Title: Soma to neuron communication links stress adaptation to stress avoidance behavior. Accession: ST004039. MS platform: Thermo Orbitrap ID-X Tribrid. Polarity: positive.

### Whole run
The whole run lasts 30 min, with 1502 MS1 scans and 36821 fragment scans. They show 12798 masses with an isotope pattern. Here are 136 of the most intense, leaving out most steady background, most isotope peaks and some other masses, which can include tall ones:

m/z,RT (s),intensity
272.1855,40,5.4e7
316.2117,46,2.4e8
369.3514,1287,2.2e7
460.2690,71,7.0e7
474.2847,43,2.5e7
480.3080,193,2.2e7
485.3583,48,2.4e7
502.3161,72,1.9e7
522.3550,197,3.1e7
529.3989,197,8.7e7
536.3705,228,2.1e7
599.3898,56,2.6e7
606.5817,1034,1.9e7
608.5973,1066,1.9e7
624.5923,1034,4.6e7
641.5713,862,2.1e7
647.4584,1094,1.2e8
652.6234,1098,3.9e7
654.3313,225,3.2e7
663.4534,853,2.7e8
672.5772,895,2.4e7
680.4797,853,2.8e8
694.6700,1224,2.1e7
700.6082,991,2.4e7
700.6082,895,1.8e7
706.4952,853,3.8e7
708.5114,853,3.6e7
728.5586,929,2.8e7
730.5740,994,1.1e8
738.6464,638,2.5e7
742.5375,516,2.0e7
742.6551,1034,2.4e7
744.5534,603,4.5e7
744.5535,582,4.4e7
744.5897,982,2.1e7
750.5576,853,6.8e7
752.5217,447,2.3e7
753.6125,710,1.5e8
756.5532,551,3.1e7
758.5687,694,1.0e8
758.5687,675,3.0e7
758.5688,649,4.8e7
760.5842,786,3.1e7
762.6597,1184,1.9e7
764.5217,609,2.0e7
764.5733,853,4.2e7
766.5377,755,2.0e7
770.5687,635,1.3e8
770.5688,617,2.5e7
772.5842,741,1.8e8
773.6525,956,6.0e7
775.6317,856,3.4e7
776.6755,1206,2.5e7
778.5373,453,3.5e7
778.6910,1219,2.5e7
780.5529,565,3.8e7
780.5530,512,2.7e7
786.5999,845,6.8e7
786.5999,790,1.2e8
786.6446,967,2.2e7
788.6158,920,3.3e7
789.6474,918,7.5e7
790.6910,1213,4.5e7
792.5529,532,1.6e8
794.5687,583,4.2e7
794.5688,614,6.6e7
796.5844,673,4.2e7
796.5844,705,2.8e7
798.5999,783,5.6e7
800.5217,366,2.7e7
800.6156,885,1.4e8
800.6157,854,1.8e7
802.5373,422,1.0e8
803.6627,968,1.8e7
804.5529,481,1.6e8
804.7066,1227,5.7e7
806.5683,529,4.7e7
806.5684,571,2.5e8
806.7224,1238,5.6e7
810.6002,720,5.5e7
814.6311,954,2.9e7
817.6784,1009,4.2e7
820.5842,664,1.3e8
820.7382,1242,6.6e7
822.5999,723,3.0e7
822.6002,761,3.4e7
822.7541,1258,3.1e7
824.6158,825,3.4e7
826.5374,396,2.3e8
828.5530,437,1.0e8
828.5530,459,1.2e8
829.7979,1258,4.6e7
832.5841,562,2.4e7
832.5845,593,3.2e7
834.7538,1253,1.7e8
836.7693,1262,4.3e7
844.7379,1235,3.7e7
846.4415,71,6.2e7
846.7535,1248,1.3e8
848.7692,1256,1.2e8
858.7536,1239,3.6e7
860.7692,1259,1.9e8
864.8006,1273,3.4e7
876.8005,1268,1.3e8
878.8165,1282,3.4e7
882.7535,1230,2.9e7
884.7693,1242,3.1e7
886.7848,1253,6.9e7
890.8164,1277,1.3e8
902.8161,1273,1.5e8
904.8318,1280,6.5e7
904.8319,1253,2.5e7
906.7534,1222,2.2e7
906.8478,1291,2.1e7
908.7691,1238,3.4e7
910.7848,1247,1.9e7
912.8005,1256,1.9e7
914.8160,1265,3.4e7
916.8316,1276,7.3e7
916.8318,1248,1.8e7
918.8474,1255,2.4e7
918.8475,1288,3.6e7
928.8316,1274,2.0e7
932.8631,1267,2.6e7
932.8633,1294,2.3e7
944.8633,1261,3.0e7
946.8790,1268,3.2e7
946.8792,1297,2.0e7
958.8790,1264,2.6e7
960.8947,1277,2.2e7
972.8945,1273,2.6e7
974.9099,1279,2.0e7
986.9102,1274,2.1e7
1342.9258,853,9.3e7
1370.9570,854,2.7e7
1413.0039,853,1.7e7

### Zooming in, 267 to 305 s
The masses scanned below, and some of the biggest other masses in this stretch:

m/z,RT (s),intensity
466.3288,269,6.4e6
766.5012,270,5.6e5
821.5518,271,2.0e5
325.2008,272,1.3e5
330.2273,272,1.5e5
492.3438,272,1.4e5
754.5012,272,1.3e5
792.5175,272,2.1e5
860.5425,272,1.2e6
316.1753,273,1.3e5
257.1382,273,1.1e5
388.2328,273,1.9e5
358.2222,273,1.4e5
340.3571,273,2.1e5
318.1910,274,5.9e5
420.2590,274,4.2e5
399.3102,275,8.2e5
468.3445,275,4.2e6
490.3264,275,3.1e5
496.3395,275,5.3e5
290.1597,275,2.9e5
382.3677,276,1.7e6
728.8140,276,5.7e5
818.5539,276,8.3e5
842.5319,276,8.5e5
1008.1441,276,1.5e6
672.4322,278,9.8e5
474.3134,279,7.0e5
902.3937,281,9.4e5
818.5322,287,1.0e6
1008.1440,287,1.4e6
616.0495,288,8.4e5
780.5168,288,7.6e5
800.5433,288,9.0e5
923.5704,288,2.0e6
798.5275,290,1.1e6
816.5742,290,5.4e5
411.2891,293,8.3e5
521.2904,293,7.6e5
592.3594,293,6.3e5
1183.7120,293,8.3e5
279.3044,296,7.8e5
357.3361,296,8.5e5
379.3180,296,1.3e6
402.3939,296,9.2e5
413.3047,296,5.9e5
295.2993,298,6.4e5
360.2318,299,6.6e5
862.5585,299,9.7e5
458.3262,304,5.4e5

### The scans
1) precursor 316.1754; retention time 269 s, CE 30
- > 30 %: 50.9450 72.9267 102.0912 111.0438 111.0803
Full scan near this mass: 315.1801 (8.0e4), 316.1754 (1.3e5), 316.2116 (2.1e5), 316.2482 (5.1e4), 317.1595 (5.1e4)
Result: Tentative composition C15H26NO6+. This scan alone may not settle the call. The spectrum may be mixed.
Peak assignments: 102.0912 = C5H12NO+; 111.0438 = C6H7O2+; 111.0803 = C7H11O+

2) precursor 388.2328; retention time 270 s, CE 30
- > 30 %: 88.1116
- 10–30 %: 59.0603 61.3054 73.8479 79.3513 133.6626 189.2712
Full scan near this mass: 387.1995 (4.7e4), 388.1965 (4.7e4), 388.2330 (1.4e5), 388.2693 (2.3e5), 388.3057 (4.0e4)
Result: Tentative composition C19H34NO7+. Another ion of the same compound would help confirm this. Much of the strong signal is not assigned to this ion. The spectrum may be mixed.

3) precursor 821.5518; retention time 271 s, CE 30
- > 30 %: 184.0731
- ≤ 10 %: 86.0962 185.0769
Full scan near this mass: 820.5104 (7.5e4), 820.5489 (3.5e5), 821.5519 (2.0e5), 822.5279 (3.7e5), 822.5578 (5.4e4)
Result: Likely the lipid PC 38:7;O (C46H78NO9P, [M+H]+). What was isolated is the M+1 isotope of that ion.

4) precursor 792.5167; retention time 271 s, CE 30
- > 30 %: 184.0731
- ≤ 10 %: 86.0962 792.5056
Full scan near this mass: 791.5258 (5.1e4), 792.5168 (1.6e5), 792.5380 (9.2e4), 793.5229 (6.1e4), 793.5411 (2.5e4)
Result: A weak lead: PC 36:7;O, C44H74NO9P, [M+H]+.
Peak assignments: 184.0731 = C5H15NO4P+

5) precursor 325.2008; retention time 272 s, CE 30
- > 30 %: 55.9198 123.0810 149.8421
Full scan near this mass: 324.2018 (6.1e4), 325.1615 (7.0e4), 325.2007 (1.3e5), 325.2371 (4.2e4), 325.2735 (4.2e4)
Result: The ion is C18H29O5+. This scan alone may not settle the call. The spectrum may be mixed.

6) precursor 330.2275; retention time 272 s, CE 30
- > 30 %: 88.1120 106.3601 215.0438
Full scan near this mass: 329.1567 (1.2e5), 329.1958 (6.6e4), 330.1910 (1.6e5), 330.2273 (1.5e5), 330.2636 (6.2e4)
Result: The ion is C17H32NO5+. This scan alone may not settle the call. Much of the strong signal is not assigned to this ion. The spectrum may be mixed.

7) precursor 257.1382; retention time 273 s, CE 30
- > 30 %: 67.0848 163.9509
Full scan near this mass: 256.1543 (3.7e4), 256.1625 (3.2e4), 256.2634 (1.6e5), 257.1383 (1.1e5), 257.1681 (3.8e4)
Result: Tentative composition C13H21O5+. Another ion of the same compound would help confirm this.

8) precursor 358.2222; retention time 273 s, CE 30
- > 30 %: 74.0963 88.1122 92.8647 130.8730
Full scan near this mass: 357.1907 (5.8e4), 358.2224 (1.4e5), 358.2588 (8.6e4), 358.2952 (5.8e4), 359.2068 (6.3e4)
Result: Tentative composition C18H32NO6+. The spectrum may be mixed.
Peak assignments: 74.0963 = C4H12N+; 88.1122 = C5H14N+

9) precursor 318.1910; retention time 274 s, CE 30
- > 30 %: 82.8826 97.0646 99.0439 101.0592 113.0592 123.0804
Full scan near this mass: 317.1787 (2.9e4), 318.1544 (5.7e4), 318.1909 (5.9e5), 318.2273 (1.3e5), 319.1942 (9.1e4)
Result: Tentative composition C15H28NO6+.
Peak assignments: 97.0646 = C6H9O+; 99.0439 = C5H7O2+; 101.0592 = C5H9O2+; 113.0592 = C6H9O2+; 123.0804 = C8H11O+

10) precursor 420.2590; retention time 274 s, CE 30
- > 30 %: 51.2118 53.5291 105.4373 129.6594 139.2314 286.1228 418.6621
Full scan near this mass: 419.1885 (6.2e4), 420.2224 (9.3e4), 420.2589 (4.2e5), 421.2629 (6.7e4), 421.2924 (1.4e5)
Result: Tentative composition C20H38NO8+. This scan alone may not settle the call. Much of the strong signal is not assigned to this ion.

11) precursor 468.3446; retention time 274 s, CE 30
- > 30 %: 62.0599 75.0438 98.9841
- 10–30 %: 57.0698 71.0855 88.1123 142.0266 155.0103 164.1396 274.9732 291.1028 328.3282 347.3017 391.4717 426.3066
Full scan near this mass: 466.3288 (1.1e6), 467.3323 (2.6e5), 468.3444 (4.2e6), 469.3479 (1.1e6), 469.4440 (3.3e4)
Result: Ion C23H51NO6P+, likely [M+H]+ of C23H50NO6P; structure open. Likely class: Glycerophospholipids.
Peak assignments: 57.0698 = C4H9+; 62.0599 = C2H8NO+; 71.0855 = C5H11+; 75.0438 = C3H7O2+; 88.1123 = C5H14N+; 98.9841 = H4O4P+; 142.0266 = C2H9NO4P+; 155.0103 = C3H8O5P+

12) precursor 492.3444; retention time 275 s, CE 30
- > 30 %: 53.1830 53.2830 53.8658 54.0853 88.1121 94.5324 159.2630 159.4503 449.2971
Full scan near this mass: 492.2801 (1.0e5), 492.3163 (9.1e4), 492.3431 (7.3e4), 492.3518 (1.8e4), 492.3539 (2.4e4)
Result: The ion is C25H51NO6P+. This scan alone may not settle the call. Much of the strong signal is not assigned to this ion. The spectrum may be mixed.

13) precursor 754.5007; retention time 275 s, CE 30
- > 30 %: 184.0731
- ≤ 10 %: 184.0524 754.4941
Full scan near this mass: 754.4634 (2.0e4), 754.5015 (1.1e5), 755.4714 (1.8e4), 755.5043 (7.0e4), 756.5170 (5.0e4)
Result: Tentative composition C41H73NO9P+. Another ion of the same compound would help confirm this.
Peak assignments: 184.0731 = C5H15NO4P+; 754.4941 = C41H73NO9P+ (precursor)

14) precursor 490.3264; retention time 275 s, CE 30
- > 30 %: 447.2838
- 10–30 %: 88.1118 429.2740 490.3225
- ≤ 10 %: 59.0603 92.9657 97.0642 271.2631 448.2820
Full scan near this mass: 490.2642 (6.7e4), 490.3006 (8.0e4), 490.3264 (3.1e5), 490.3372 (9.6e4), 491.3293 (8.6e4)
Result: Comes out with scan 11, and the two masses fit one molecule, C23H50NO6P, as [M+H]+ there and [M+Na]+ here. Likely the lipid LPE O-18:0 (C23H50NO6P, [M+Na]+).
Peak assignments: 88.1118 = C5H14N+; 97.0642 = C6H9O+; 271.2631 = C17H35O2+; 429.2740 = C21H43NaO5P+ (C2H7NO lost); 447.2838 = C21H45NaO6P+ (C2H5N lost); 490.3225 = C23H50NNaO6P+ (precursor)

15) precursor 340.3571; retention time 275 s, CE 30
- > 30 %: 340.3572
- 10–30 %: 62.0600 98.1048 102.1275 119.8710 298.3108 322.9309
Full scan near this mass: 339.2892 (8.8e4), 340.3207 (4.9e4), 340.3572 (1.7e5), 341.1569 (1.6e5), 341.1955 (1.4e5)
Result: Tentative composition C22H46NO+. The spectrum may be mixed.
Candidates for C22H45NO [M+H]+, with the chance of each: 0.06 N,N-di(propan-2-yl)hexadecanamide, CCCCCCCCCCCCCCCC(=O)N(C(C)C)C(C)C; 0.04 N-propan-2-ylnonadecanamide, CCCCCCCCCCCCCCCCCCC(=O)NC(C)C; 0.90 none of these
Peak assignments: 62.0600 = C2H8NO+; 102.1275 = C6H16N+; 298.3108 = C19H40NO+ (C3H6 lost); 340.3572 = C22H46NO+ (precursor)

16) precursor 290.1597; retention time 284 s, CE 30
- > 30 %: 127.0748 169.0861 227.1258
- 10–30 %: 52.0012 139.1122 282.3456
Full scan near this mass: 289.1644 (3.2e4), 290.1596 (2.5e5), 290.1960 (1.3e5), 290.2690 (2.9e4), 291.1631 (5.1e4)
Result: The ion is C13H24NO6+.
Peak assignments: 127.0748 = C7H11O2+; 139.1122 = C9H15O+; 169.0861 = C9H13O3+

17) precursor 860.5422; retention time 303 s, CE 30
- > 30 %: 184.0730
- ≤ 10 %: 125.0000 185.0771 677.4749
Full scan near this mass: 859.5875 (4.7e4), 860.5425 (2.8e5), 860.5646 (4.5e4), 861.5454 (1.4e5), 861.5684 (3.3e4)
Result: Tentative composition C46H80NNaO10P+. Another ion of the same compound would help confirm this.

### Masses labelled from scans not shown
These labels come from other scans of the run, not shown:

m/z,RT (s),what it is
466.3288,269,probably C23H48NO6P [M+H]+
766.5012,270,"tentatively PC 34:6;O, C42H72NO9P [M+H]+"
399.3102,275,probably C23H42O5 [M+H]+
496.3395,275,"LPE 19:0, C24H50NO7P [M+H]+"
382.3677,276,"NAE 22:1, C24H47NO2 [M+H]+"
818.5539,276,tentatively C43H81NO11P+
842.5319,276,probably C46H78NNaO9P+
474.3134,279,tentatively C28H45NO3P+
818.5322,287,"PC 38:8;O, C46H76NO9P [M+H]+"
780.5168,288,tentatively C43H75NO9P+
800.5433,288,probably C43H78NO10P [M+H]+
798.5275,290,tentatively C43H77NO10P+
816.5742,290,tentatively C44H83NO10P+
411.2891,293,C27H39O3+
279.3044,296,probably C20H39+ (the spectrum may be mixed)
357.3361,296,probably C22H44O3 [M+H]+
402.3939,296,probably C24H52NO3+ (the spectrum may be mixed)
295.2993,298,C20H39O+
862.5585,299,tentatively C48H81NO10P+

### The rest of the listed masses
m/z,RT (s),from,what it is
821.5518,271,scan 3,perhaps an isotope peak of C46H79NO9P+
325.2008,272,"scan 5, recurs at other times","probably C18H29O5+ (the spectrum may be mixed) (perhaps background, or a peak's tail)"
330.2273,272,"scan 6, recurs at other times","probably C17H32NO5+ (the spectrum may be mixed) (perhaps background, or a peak's tail)"
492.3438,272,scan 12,probably C25H51NO6P+ (the spectrum may be mixed)
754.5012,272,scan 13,tentatively C41H73NO9P+
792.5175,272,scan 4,"tentatively PC 36:7;O, C44H74NO9P [M+H]+"
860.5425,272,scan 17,tentatively C46H80NNaO10P+
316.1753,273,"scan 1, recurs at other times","tentatively C15H26NO6+ (the spectrum may be mixed) (perhaps background, or a peak's tail)"
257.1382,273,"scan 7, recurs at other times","tentatively C13H21O5+ (perhaps background, or a peak's tail)"
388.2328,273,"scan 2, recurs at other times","tentatively C19H34NO7+ (the spectrum may be mixed) (perhaps background, or a peak's tail)"
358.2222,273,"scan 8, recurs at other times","tentatively C18H32NO6+ (the spectrum may be mixed) (perhaps background, or a peak's tail)"
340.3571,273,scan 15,tentatively C22H46NO+ (the spectrum may be mixed)
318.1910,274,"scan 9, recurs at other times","tentatively C15H28NO6+ (perhaps background, or a peak's tail)"
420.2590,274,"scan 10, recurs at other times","tentatively C20H38NO8+ (the spectrum may be mixed) (perhaps background, or a peak's tail)"
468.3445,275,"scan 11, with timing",probably [M+H]+ of the molecule that gives 490.3264 (likely LPE O-18:0)
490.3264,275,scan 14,"likely LPE O-18:0, C23H50NO6P [M+Na]+"
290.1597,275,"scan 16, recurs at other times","C13H24NO6+ (perhaps background, or a peak's tail)"
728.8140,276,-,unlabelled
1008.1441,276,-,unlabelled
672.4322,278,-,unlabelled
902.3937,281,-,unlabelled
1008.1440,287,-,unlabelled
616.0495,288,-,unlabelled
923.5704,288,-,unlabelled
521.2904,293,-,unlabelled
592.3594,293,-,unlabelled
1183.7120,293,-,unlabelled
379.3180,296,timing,probably [M+Na]+ of the molecule that gives 357.3361 (C22H44O3)
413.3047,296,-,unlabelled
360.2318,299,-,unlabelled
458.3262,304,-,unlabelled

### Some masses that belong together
- At 275 s, 2 masses probably come from one molecule, likely LPE O-18:0 (C23H50NO6P): 490.3264 [M+Na]+ and 468.3445 [M+H]+.
- At 296 s, 2 masses probably come from one molecule, C22H44O3: 357.3361 [M+H]+ and 379.3180 [M+Na]+.